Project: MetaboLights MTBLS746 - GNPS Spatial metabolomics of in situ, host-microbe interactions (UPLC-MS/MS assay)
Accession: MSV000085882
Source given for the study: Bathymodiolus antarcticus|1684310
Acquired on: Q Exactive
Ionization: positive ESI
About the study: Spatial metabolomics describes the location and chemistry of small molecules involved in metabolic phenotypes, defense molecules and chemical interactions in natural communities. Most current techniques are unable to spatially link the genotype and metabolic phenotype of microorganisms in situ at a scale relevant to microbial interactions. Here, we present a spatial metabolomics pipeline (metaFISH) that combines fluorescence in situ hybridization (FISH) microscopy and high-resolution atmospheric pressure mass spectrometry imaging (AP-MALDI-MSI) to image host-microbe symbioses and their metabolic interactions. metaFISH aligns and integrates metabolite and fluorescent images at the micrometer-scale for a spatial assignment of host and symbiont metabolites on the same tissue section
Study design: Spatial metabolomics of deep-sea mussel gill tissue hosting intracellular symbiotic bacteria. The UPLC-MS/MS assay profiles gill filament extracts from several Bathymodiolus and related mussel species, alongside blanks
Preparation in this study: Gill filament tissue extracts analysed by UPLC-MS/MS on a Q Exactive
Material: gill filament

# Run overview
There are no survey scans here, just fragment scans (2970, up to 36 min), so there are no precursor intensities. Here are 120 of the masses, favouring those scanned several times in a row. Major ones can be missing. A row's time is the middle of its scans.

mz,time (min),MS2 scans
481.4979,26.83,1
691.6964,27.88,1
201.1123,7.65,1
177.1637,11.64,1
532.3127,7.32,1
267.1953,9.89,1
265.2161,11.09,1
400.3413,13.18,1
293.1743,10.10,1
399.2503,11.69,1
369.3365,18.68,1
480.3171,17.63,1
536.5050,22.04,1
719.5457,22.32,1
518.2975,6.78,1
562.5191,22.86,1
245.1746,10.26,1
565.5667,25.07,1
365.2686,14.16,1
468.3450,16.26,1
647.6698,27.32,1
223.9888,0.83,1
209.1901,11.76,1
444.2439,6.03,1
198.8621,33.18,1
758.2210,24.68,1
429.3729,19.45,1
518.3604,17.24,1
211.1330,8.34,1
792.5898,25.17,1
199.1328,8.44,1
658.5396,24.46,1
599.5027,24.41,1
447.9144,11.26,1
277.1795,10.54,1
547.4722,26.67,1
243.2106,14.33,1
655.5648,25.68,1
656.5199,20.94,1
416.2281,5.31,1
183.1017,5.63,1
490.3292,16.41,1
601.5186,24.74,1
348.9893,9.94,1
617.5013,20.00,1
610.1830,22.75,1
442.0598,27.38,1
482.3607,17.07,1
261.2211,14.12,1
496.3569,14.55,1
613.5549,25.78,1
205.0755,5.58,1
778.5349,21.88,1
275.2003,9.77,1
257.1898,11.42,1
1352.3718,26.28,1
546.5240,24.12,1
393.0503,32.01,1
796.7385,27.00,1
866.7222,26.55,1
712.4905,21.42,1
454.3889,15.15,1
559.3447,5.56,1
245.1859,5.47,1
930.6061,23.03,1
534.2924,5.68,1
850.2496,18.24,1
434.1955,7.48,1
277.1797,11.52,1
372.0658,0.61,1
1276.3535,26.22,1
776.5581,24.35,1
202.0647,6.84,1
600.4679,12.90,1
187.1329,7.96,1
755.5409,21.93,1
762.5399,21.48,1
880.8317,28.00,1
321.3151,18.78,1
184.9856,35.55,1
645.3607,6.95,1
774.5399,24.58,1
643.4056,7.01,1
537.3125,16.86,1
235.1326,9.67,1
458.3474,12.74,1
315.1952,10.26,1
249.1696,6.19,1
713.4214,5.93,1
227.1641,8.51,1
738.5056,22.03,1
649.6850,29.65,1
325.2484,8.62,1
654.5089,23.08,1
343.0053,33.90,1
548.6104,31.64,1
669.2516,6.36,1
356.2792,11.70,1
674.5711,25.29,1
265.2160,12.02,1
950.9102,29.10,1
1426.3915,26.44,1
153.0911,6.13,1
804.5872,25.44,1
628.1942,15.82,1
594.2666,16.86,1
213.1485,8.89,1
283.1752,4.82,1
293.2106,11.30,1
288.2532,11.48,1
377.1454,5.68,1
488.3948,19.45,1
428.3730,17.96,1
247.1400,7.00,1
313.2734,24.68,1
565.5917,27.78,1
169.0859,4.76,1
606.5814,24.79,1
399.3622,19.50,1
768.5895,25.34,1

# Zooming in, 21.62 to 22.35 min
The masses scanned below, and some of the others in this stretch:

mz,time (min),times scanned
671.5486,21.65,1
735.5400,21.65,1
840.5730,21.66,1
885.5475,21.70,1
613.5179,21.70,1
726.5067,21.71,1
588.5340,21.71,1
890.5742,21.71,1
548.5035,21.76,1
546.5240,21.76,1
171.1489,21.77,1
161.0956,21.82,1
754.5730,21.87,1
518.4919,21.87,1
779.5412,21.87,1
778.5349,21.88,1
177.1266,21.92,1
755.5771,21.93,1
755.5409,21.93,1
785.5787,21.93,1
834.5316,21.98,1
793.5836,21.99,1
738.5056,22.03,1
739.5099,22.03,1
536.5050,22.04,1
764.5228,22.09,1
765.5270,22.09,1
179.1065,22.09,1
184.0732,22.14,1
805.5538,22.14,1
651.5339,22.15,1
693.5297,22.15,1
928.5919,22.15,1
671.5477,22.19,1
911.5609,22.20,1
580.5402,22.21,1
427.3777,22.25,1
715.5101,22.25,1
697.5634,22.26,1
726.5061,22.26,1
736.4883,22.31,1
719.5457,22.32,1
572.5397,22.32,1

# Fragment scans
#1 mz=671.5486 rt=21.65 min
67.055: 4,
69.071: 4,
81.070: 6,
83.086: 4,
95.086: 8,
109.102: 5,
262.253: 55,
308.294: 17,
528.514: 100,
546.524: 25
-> Small ions: 95.086 C7H11+, 81.070 C6H9+.

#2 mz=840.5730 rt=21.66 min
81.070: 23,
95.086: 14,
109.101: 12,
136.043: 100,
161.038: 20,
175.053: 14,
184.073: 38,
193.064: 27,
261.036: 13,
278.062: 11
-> Tentative composition C46H83NO10P+.

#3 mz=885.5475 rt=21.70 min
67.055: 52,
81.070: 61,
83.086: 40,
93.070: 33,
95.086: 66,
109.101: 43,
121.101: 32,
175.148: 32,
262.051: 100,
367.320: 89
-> Small ions: 121.101 C9H13+, 109.101 C8H13+, 95.086 C7H11+, 93.070 C7H9+, 83.086 C6H11+, 81.070 C6H9+.

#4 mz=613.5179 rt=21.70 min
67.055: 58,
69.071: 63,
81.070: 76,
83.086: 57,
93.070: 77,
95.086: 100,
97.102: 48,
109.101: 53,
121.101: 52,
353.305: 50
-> Tentative composition C40H69O4+.
Fragment ions:
  67.055: C5H7+
  69.071: C5H9+
  81.070: C6H9+
  83.086: C6H11+
  93.070: C7H9+
  95.086: C7H11+
  97.102: C7H13+
  109.101: C8H13+
  121.101: C9H13+

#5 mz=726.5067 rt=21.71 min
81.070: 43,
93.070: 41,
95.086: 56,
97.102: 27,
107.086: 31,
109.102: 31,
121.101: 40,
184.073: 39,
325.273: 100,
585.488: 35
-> Composition C40H73NO8P+; not identified further. (p = 0.99). Class: Glycerophospholipids.
Fragment ions:
  81.070: C6H9+
  93.070: C7H9+
  95.086: C7H11+
  97.102: C7H13+
  107.086: C8H11+
  109.102: C8H13+
  121.101: C9H13+
  184.073: C5H15NO4P+
  585.488: C38H65O4+

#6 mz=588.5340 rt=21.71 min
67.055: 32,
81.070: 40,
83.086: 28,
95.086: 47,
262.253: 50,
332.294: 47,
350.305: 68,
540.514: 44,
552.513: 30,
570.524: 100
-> Small ions: 95.086 C7H11+, 83.086 C6H11+, 81.070 C6H9+, 67.055 C5H7+.

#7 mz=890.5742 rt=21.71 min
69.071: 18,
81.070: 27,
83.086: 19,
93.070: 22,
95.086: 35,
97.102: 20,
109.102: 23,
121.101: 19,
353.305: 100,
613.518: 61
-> Lipid: PI 37:4 (C46H81O13P, [M+NH4]+).
Fragment ions:
  69.071: C5H9+
  81.070: C6H9+
  83.086: C6H11+
  93.070: C7H9+
  95.086: C7H11+
  97.102: C7H13+
  109.102: C8H13+
  121.101: C9H13+

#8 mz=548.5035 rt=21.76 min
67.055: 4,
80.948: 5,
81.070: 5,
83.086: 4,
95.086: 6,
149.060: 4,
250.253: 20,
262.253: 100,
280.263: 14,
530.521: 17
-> Composition C35H66NO3+; not identified further.

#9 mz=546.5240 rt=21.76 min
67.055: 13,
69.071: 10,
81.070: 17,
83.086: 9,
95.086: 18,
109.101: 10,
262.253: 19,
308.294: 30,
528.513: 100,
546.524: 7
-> Tentative composition C36H68NO2+.

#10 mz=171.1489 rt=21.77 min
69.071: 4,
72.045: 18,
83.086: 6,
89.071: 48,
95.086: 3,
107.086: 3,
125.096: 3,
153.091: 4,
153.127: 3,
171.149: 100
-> Tentatively 3-Cyclohexyl-1,1-dimethylurea, CN(C)C(=O)NC1CCCCC1 or a related isomer (C9H18N2O, [M+H]+). (p = 0.56).
Candidates for C9H18N2O [M+H]+, with the chance of each:
  3-Cyclohexyl-1,1-dimethylurea, CN(C)C(=O)NC1CCCCC1 0.30
  not listed 0.70
Fragment ions:
  69.071: C5H9+
  72.045: C3H6NO+ (C6H13N lost)
  83.086: C6H11+ (C3H8N2O lost)
  89.071: C3H9N2O+ (C6H10 lost)
  95.086: C7H11+ (C2H8N2O lost)
  107.086: C8H11+
  125.096: C8H13O+ (CH6N2 lost)
  171.149: C9H19N2O+ precursor

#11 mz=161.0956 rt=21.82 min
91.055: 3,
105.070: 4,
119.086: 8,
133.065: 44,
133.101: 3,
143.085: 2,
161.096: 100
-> Composition C11H13O+; not identified further. (p = 1.00).
Fragment ions:
  91.055: C7H7+ (C4H6O lost)
  105.070: C8H9+ (C3H4O lost)
  119.086: C9H11+ (C2H2O lost)
  133.065: C9H9O+ (C2H4 lost)
  133.101: C10H13+ (CO lost)
  143.085: C11H11+ (H2O lost)
  161.096: C11H13O+ precursor

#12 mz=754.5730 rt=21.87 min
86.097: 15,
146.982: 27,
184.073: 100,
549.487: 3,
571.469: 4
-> Tentative composition C43H81NO7P+. (p = 0.66).
Fragment ions:
  86.097: C5H12N+
  184.073: C5H15NO4P+

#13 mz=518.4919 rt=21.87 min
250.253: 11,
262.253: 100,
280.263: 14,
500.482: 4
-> Composition C34H64NO2+; not identified further.

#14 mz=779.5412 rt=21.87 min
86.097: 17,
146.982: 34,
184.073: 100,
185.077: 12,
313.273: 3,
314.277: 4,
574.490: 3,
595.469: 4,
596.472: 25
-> Tentative composition C42H78NNaO8P+. (p = 0.84) Class: Glycerophospholipids. The selected precursor is its M+1 isotope peak.

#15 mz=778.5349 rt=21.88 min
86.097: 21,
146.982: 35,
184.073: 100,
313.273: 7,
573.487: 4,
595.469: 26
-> Composition C42H78NNaO8P+; not identified further. (p = 0.97). Class: Glycerophospholipids.
Fragment ions:
  86.097: C5H12N+
  146.982: C2H5NaO4P+

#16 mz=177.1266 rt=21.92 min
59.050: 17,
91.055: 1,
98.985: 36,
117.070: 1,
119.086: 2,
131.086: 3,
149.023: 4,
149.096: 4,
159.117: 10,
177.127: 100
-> Composition C12H17O+; not identified further.

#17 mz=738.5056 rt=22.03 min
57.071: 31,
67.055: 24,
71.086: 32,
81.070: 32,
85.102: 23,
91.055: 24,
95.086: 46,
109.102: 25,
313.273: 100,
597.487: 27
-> Composition C41H73NO8P+; not identified further. (p = 1.00). Class: Glycerophospholipids.
Fragment ions:
  57.071: C4H9+
  67.055: C5H7+
  71.086: C5H11+
  81.070: C6H9+
  85.102: C6H13+
  91.055: C7H7+
  95.086: C7H11+
  109.102: C8H13+

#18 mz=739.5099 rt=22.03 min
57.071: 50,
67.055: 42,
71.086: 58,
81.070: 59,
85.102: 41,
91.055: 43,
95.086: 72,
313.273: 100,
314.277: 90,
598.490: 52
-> Composition C41H73NO8P+; not identified further. (p = 0.98) Class: Glycerophospholipids. The selected precursor is its M+1 isotope peak.

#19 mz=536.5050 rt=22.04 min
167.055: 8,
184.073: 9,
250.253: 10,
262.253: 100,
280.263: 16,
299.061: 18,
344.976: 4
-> Tentatively the lipid Cer 34:2;O2 (C34H65NO3, [M+H]+). (p = 0.51).
Fragment ions:
  250.253: C17H32N+
  262.253: C18H32N+
  280.263: C18H34NO+

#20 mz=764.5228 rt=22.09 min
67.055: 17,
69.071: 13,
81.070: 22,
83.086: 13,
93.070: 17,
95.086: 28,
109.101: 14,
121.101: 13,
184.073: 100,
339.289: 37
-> Composition C43H75NO8P+; not identified further. (p = 1.00). Class: Glycerophospholipids.
Fragment ions:
  67.055: C5H7+
  69.071: C5H9+
  81.070: C6H9+
  83.086: C6H11+
  93.070: C7H9+
  95.086: C7H11+
  109.101: C8H13+
  121.101: C9H13+
  184.073: C5H15NO4P+

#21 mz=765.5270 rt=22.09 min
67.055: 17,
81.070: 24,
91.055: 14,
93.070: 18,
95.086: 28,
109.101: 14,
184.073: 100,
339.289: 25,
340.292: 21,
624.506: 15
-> Small ions: 109.101 C8H13+, 95.086 C7H11+, 93.070 C7H9+, 91.055 C7H7+, 81.070 C6H9+.

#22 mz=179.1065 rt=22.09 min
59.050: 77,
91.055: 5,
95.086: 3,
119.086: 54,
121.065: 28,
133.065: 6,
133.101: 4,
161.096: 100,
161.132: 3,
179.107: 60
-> C11H15O2+; most likely C11H14O2 as [M+H]+. No structure assigned. (p = 0.96). Class: Organooxygen compounds.
Candidates for C11H14O2 [M+H]+, with the chance of each:
  1-[4-(2-hydroxypropan-2-yl)phenyl]ethanone, CC(=O)c1ccc(C(C)(C)O)cc1 0.31
  1-[3-(2-hydroxypropan-2-yl)phenyl]ethanone, CC(=O)c1cccc(C(C)(C)O)c1 0.08
  not listed 0.61
Fragment ions:
  59.050: C3H7O+
  91.055: C7H7+ (C4H8O2 lost)
  119.086: C9H11+ (C2H4O2 lost)
  121.065: C8H9O+ (C3H6O lost)
  133.065: C9H9O+ (C2H6O lost)
  161.096: C11H13O+ (H2O lost)
  179.107: C11H15O2+ precursor

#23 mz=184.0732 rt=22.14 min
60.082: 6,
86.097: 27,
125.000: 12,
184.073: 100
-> Composition C5H15NO4P+; not identified further. (p = 1.00).
Candidates for C5H14NO4P [M]+, with the chance of each:
  Phosphocholine, C[N+](C)(C)CCOP(=O)([O-])O 0.49
  not listed 0.51
Fragment ions:
  60.082: C3H10N+
  86.097: C5H12N+ (H3PO4 lost)
  125.000: C2H6O4P+ (C3H9N lost)
  184.073: C5H15NO4P+ precursor

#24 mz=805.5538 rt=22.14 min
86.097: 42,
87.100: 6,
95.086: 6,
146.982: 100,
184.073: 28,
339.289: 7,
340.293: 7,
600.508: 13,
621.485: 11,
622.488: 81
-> Tentatively the lipid PC 36:4 (C44H80NO8P, [M+Na]+). The selected precursor is its M+1 isotope peak. (p = 0.65)

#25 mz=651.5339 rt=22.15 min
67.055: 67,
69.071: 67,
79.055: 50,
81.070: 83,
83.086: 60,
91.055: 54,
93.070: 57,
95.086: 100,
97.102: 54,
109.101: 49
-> Tentative composition C43H71O4+.
Fragment ions:
  67.055: C5H7+
  69.071: C5H9+
  79.055: C6H7+
  81.070: C6H9+
  83.086: C6H11+
  91.055: C7H7+
  93.070: C7H9+
  95.086: C7H11+
  97.102: C7H13+
  109.101: C8H13+

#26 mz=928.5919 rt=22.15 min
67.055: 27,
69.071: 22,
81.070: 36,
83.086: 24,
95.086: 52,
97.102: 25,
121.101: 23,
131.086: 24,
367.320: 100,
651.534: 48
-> Lipid: PI 40:6 (C49H83O13P, [M+NH4]+).
Fragment ions:
  67.055: C5H7+
  69.071: C5H9+
  81.070: C6H9+
  83.086: C6H11+
  95.086: C7H11+
  97.102: C7H13+
  121.101: C9H13+
  131.086: C10H11+
  651.534: C36H76O7P+

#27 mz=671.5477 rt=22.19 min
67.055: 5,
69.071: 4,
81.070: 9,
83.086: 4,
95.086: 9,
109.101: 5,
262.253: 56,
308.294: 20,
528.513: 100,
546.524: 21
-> Small ions: 109.101 C8H13+, 95.086 C7H11+, 81.070 C6H9+, 67.055 C5H7+.

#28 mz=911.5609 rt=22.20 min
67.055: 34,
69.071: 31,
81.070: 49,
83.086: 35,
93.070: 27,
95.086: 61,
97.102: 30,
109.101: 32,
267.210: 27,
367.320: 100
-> Small ions: 109.101 C8H13+, 97.102 C7H13+, 95.086 C7H11+, 93.070 C7H9+, 83.086 C6H11+, 81.070 C6H9+, 69.071 C5H9+, 67.055 C5H7+.

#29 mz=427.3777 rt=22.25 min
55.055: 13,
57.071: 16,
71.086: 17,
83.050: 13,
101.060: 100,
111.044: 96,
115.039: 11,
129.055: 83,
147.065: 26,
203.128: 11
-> C26H51O4+; most likely C26H50O4 as [M+H]+. No structure assigned. (p = 0.95). Class: Fatty Acyls.
Candidates for C26H50O4 [M+H]+, with the chance of each:
  bis(8-methylnonyl) hexanedioate, CC(C)CCCCCCCOC(=O)CCCCC(=O)OCCCCCCCC(C)C 0.07
  didecyl hexanedioate, CCCCCCCCCCOC(=O)CCCCC(=O)OCCCCCCCCCC 0.03
  not listed 0.90
Fragment ions:
  55.055: C4H7+
  57.071: C4H9+
  71.086: C5H11+
  83.050: C5H7O+
  101.060: C5H9O2+
  111.044: C6H7O2+
  115.039: C5H7O3+
  129.055: C6H9O3+
  147.065: C6H11O4+
  203.128: C10H19O4+

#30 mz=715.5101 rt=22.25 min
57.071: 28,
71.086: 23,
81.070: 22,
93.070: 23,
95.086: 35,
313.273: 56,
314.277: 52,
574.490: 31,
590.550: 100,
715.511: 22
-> Small ions: 95.086 C7H11+, 93.070 C7H9+, 81.070 C6H9+, 71.086 C5H11+.

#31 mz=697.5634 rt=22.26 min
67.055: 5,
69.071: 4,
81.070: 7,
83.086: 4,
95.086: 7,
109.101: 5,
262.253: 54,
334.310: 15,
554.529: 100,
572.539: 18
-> Small ions: 95.086 C7H11+, 81.070 C6H9+.

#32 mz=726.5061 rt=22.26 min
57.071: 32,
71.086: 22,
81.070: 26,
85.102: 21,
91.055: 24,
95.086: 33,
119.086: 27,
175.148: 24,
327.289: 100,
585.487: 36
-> Composition C40H73NO8P+; not identified further. (p = 0.99). Class: Glycerophospholipids.
Fragment ions:
  57.071: C4H9+
  71.086: C5H11+
  81.070: C6H9+
  85.102: C6H13+
  91.055: C7H7+
  95.086: C7H11+
  119.086: C9H11+
  175.148: C13H19+

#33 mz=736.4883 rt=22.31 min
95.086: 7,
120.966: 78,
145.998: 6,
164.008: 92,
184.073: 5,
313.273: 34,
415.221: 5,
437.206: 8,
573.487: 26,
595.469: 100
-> Composition C39H72NNaO8P+; not identified further.

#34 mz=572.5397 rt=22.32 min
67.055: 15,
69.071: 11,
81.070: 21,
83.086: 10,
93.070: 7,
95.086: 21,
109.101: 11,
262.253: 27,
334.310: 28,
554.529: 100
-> Tentative composition C38H70NO2+.

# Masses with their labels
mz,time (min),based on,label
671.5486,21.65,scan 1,no label
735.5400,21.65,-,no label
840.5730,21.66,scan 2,tentatively C46H83NO10P+
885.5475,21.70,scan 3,no label
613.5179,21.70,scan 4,tentatively C40H69O4+
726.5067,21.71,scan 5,C40H73NO8P+
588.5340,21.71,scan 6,no label
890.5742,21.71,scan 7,"PI 37:4, C46H81O13P [M+NH4]+"
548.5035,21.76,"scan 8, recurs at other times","probably C35H66NO3+ (perhaps background, or a peak's tail)"
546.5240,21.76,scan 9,tentatively C36H68NO2+
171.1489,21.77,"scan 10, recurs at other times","tentatively 3-Cyclohexyl-1,1-dimethylurea or an isomer, C9H18N2O [M+H]+ (perhaps background, or a peak's tail)"
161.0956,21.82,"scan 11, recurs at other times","C11H13O+ (perhaps background, or a peak's tail)"
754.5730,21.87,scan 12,tentatively C43H81NO7P+
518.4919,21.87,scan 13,probably C34H64NO2+
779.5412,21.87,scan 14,perhaps an isotope peak of C42H78NNaO8P+
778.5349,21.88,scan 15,C42H78NNaO8P+
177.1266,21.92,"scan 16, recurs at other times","probably C12H17O+ (perhaps background, or a peak's tail)"
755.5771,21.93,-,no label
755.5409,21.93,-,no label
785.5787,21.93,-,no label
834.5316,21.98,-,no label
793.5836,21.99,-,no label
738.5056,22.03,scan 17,C41H73NO8P+
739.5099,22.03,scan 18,perhaps an isotope peak of C41H73NO8P+
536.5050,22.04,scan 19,"tentatively Cer 34:2;O2, C34H65NO3 [M+H]+"
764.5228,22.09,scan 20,C43H75NO8P+
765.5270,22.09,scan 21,no label
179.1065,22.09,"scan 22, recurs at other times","probably C11H14O2 [M+H]+ (perhaps background, or a peak's tail)"
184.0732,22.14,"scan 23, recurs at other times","C5H15NO4P+ (perhaps background, or a peak's tail)"
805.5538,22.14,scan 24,perhaps an isotope peak of C44H80NNaO8P+
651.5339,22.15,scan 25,tentatively C43H71O4+
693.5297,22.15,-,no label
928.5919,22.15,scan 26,"PI 40:6, C49H83O13P [M+NH4]+"
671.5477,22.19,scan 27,no label
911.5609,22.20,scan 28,no label
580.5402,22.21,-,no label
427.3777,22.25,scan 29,probably C26H50O4 [M+H]+
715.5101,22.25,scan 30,no label
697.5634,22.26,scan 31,no label
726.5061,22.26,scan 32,C40H73NO8P+
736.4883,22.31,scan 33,probably C39H72NNaO8P+
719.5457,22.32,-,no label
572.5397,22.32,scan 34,tentatively C38H70NO2+